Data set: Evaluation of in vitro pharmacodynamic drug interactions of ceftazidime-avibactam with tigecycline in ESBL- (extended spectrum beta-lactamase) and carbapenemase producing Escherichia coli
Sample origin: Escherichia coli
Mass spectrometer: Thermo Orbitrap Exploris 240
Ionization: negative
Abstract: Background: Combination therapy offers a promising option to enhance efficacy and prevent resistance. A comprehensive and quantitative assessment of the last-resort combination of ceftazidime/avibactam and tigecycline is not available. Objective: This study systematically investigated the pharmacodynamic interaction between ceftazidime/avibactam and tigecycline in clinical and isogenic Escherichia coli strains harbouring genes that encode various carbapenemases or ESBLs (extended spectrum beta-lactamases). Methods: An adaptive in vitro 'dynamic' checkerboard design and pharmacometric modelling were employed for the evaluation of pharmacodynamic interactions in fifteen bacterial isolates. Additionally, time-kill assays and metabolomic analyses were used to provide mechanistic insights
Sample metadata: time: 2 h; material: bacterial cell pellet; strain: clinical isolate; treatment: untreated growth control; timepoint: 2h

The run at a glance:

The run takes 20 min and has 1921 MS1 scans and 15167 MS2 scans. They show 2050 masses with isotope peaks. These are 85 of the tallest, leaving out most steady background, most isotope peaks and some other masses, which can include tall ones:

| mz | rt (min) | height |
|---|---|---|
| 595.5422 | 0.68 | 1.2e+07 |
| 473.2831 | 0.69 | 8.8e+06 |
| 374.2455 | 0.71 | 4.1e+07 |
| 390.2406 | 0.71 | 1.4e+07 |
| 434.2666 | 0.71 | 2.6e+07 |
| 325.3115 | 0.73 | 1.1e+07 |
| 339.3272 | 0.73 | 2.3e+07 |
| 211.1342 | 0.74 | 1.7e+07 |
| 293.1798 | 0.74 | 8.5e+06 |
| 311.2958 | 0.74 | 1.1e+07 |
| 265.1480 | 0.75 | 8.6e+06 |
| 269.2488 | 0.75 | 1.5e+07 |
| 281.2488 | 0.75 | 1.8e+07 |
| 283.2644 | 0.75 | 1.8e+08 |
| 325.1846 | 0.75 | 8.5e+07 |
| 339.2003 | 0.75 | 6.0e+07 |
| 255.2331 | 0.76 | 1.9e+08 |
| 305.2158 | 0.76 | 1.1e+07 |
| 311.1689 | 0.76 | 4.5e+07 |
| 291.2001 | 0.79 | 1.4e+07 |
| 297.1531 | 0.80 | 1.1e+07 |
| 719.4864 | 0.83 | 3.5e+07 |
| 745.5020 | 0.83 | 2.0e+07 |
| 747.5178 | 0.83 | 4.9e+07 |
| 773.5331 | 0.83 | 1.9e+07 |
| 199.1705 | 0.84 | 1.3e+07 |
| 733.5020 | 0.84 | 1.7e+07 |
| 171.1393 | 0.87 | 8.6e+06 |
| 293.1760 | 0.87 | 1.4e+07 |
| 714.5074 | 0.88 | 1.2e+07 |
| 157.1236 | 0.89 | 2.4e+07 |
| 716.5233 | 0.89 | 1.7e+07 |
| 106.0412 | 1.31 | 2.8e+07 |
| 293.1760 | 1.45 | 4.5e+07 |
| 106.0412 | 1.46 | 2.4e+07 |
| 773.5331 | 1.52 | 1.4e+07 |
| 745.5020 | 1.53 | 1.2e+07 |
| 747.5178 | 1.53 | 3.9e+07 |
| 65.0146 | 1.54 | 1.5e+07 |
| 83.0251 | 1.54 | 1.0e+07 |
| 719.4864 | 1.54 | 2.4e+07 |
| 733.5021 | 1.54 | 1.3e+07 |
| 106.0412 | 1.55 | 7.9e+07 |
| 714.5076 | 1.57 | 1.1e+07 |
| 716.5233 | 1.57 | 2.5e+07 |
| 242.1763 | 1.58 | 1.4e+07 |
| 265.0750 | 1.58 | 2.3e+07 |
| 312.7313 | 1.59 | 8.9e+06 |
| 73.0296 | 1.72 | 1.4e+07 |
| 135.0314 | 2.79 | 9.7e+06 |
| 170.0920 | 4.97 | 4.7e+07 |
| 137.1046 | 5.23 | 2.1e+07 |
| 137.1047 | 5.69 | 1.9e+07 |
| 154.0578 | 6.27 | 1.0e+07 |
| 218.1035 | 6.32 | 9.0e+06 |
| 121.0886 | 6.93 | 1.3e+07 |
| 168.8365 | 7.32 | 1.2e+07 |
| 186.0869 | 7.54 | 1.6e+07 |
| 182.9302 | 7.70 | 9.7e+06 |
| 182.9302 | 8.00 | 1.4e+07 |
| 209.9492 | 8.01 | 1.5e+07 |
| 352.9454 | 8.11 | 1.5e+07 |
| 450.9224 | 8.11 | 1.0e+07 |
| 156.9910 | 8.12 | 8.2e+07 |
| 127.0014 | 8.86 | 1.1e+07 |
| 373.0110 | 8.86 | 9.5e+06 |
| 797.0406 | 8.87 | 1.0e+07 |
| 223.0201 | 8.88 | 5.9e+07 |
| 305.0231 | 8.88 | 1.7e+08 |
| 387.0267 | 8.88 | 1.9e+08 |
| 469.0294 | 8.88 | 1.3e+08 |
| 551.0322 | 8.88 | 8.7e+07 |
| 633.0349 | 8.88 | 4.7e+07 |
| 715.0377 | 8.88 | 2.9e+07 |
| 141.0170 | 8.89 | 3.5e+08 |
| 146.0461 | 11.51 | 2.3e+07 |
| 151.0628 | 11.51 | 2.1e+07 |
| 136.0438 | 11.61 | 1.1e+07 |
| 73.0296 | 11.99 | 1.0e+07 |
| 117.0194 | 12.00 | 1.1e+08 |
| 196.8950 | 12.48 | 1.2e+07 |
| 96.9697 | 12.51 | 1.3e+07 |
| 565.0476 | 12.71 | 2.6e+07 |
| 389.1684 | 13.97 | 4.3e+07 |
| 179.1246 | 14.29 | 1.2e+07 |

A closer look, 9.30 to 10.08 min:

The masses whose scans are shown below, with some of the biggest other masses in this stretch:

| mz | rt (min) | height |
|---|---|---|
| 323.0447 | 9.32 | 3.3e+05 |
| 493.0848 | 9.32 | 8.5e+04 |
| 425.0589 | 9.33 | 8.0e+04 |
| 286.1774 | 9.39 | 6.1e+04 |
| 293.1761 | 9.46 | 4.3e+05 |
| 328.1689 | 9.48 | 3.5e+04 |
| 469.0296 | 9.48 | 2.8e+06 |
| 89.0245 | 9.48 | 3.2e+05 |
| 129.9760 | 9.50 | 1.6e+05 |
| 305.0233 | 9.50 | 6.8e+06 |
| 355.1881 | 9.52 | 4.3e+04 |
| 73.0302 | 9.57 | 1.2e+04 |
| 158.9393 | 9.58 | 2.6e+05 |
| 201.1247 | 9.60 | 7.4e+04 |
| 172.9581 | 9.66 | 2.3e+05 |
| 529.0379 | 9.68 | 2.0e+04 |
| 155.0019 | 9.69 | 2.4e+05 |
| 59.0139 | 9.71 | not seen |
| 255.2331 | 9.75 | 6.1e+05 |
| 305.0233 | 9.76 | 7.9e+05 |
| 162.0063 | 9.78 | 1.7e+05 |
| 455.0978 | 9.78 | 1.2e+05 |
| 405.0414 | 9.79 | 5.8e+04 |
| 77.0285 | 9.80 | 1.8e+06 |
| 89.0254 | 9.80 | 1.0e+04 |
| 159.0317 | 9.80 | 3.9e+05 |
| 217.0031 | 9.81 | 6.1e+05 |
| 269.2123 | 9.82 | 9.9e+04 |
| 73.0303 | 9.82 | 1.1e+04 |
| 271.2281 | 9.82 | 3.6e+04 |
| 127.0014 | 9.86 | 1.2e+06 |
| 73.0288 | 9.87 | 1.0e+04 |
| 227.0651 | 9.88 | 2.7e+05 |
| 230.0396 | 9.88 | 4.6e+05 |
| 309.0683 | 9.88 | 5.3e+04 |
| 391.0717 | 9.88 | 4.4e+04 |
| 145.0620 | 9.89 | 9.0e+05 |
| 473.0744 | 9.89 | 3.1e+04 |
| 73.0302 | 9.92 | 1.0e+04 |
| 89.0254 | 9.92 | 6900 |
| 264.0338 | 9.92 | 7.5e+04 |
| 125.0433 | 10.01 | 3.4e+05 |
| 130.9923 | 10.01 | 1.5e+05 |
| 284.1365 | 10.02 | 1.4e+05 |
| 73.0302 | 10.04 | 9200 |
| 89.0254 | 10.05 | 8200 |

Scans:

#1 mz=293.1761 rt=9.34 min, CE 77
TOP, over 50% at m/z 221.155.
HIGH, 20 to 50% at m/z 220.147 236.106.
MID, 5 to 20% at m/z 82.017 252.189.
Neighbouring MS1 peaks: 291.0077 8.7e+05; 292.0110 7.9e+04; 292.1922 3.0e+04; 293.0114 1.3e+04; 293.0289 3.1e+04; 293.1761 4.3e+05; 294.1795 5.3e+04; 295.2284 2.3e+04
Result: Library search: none. Tentative formulas, best first: C17H25O4- 0.89.

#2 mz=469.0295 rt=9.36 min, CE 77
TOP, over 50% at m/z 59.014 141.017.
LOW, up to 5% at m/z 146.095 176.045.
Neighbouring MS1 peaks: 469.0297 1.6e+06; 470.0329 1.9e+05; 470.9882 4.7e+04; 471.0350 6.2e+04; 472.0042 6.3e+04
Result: Probably not a sample metabolite as such: salt cluster ion, C12H18O12Na5-. This scan alone may not settle the call. (p = 0.71)

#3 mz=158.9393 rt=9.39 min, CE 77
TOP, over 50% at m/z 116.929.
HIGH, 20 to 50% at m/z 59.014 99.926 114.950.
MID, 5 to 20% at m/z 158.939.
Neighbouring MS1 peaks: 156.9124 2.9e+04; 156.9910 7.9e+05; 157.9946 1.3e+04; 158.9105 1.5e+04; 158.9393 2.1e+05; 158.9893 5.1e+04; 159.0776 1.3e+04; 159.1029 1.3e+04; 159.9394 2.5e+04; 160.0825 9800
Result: Reads as inorganic or metal-containing ion. (p = 0.80)

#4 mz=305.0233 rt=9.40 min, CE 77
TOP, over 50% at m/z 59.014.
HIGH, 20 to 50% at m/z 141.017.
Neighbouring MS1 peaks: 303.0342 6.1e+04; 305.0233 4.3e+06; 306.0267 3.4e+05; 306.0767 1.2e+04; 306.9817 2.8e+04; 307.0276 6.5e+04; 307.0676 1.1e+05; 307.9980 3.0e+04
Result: Probably not a sample metabolite as such: salt cluster ion, C8H12O8Na3-. (p = 0.97)

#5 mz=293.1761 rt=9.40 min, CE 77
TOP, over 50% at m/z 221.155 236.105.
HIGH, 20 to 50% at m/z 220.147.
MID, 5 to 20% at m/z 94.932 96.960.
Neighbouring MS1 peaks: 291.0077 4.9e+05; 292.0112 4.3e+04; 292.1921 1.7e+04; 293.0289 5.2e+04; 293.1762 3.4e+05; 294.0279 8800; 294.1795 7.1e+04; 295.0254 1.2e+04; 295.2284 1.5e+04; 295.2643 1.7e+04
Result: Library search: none. Tentative formulas, best first: C17H25O4- 0.87. If right, neutral C15H22O2, [M+CH3COO]-.

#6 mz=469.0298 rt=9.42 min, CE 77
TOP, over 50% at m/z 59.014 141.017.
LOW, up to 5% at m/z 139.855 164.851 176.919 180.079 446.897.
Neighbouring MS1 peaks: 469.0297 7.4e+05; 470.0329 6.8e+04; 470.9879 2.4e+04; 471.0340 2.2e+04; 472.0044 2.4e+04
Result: Probably not a sample metabolite as such: salt cluster ion, C12H18O12Na5-. This scan alone may not settle the call. (p = 0.71)

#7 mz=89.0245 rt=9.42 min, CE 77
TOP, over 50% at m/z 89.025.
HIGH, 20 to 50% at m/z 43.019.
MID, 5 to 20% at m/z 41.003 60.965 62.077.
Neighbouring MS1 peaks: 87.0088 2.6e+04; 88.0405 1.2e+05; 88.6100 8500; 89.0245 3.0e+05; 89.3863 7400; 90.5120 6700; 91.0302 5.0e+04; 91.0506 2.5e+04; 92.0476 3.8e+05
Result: The ion is C3H5O3-. (p = 1.00).
Peak assignments:
  41.003 = C2HO- (loss of CH4O2)
  43.019 = C2H3O- (loss of CH2O2)
  89.025 = C3H5O3- precursor

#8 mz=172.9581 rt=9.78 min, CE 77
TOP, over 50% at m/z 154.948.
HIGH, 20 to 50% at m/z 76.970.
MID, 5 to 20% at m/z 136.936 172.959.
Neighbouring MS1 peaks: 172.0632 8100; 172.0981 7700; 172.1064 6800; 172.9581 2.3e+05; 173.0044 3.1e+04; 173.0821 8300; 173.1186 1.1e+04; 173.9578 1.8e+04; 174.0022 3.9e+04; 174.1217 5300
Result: The ion is C2H5O5S2-. This scan alone may not settle the call. (p = 0.93).
Peak assignments:
  76.970 = CHO2S- (loss of CH4O3S)
  154.948 = C2H3O4S2- (loss of H2O)
  172.959 = C2H5O5S2- precursor

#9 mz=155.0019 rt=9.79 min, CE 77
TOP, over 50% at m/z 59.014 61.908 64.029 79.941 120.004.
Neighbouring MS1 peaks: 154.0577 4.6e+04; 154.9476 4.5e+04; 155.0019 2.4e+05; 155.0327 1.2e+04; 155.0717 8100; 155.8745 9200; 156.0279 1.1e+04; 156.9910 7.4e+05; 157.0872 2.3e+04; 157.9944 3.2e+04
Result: Best ion formula, uncertain: C3H7O5S-. This scan alone may not settle the call.

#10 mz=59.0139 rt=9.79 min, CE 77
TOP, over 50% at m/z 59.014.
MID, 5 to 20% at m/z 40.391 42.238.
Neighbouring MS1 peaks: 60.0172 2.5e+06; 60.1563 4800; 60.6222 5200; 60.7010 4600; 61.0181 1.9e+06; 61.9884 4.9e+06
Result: The ion is C2H3O2-. This scan alone may not settle the call.

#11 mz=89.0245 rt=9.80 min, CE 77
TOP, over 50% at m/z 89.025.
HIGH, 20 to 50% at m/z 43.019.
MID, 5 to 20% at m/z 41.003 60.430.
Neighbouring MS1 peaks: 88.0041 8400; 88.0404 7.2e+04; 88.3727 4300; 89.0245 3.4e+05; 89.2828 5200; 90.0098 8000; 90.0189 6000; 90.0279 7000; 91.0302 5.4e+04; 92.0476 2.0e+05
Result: The ion is C3H5O3-. (p = 1.00).
Peak assignments:
  41.003 = C2HO- (loss of CH4O2)
  43.019 = C2H3O- (loss of CH2O2)
  89.025 = C3H5O3- precursor

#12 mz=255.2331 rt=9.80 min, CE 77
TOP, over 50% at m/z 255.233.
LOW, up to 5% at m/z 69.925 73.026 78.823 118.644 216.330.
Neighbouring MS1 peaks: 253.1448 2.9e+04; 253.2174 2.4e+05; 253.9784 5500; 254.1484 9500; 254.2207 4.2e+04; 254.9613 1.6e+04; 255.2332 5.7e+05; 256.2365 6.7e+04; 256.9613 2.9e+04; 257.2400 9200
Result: Best ion formula, uncertain: C16H31O2-. This scan alone may not settle the call.

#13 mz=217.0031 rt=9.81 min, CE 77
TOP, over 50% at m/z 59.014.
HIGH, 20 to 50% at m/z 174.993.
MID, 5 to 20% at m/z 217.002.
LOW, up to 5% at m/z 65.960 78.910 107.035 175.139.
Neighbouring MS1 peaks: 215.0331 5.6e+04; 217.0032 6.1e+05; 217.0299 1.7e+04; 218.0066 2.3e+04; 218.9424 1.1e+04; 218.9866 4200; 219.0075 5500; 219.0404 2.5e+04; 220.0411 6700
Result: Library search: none. Tentative formulas, best first: C4H11O6P2- 0.51. If right, neutral C4H12O6P2, [M-H]-. Under C4H11O6P2-: assigned product ions: 174.993 C2H9O5P2-, 59.014 C2H3O2-. Neutral losses: C2H2O to 174.993.

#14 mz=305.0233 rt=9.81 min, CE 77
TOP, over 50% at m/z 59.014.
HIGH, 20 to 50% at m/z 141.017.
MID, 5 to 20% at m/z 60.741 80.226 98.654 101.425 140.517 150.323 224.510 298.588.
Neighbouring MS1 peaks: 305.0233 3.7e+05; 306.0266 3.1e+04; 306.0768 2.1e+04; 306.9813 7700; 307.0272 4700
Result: Probably not a sample metabolite as such: salt cluster ion, C8H12O8Na3-. (p = 0.97)

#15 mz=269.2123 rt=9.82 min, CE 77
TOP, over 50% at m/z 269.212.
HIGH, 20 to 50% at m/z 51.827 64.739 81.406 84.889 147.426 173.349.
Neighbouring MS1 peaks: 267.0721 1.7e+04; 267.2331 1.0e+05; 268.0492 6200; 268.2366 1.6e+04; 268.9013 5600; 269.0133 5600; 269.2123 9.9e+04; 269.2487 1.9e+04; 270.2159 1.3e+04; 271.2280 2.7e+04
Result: Best ion formula, uncertain: C16H29O3-. This scan alone may not settle the call. Much of the strong signal is not assigned to this ion.

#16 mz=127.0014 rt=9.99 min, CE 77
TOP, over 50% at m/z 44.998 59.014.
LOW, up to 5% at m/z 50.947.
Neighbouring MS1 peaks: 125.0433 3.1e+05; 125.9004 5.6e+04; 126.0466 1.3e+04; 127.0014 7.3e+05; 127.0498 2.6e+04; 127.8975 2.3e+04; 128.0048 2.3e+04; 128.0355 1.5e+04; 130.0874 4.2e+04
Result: Probably not a sample metabolite as such: salt cluster ion, C3H4O4Na-. (p = 0.97)

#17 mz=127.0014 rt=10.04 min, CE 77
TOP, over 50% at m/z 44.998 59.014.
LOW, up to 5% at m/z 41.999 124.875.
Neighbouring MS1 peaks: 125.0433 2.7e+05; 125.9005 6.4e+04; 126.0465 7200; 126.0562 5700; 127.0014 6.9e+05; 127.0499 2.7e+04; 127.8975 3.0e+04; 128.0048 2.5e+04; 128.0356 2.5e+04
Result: Probably not a sample metabolite as such: salt cluster ion, C3H4O4Na-. (p = 0.97)

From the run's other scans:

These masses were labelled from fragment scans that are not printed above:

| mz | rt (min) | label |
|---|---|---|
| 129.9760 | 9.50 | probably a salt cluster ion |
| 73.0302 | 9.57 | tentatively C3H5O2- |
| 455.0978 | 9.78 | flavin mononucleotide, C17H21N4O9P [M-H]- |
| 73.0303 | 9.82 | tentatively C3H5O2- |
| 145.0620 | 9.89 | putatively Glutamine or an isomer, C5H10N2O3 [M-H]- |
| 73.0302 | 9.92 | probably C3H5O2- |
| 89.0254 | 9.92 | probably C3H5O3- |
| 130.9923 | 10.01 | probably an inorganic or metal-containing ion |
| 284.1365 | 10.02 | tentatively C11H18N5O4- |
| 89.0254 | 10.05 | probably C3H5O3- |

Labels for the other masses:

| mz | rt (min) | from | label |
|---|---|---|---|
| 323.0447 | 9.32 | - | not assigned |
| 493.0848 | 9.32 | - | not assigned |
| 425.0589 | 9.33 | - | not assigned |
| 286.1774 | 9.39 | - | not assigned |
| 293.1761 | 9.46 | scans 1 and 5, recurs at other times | not assigned (perhaps background, or a peak's tail) |
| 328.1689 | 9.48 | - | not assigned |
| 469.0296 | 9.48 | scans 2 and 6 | probably a salt cluster ion |
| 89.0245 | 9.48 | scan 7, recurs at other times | C3H5O3- (perhaps background, or a peak's tail) |
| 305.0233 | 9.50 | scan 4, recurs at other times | probably a salt cluster ion (perhaps background, or a peak's tail) |
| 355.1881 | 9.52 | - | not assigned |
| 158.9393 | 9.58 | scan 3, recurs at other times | probably an inorganic or metal-containing ion (perhaps background, or a peak's tail) |
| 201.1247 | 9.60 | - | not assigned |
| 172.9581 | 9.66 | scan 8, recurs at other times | probably C2H5O5S2- (perhaps background, or a peak's tail) |
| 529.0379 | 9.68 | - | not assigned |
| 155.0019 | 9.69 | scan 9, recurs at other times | tentatively C3H7O5S- (perhaps background, or a peak's tail) |
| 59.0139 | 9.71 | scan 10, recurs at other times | probably C2H3O2- (not in the survey scan, so doubtful) (perhaps background, or a peak's tail) |
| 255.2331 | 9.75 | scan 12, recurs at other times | tentatively C16H31O2- (perhaps background, or a peak's tail) |
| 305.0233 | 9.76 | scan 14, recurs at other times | probably a salt cluster ion (perhaps background, or a peak's tail) |
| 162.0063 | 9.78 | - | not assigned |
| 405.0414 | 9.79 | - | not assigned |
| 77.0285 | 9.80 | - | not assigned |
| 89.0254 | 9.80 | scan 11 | C3H5O3- |
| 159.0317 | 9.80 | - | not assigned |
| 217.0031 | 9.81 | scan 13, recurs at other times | not assigned (perhaps background, or a peak's tail) |
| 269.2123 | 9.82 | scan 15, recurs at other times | tentatively C16H29O3- (the spectrum may be mixed) (perhaps background, or a peak's tail) |
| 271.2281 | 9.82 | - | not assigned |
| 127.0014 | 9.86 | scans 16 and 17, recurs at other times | probably a salt cluster ion (perhaps background, or a peak's tail) |
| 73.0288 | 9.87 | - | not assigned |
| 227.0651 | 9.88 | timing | probably [M-H+CH3COONa]- of the molecule that gives 145.0620 (putatively Glutamine or an isomer) |
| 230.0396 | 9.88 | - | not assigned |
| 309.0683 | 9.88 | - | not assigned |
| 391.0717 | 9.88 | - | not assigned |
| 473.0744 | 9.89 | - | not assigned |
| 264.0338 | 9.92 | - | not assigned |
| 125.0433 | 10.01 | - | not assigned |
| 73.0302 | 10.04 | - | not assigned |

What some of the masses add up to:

- At 9.89 min, 2 masses probably come from one molecule, putatively Glutamine or an isomer (C5H10N2O3): 145.0620 [M-H]- and 227.0651 [M-H+CH3COONa]-.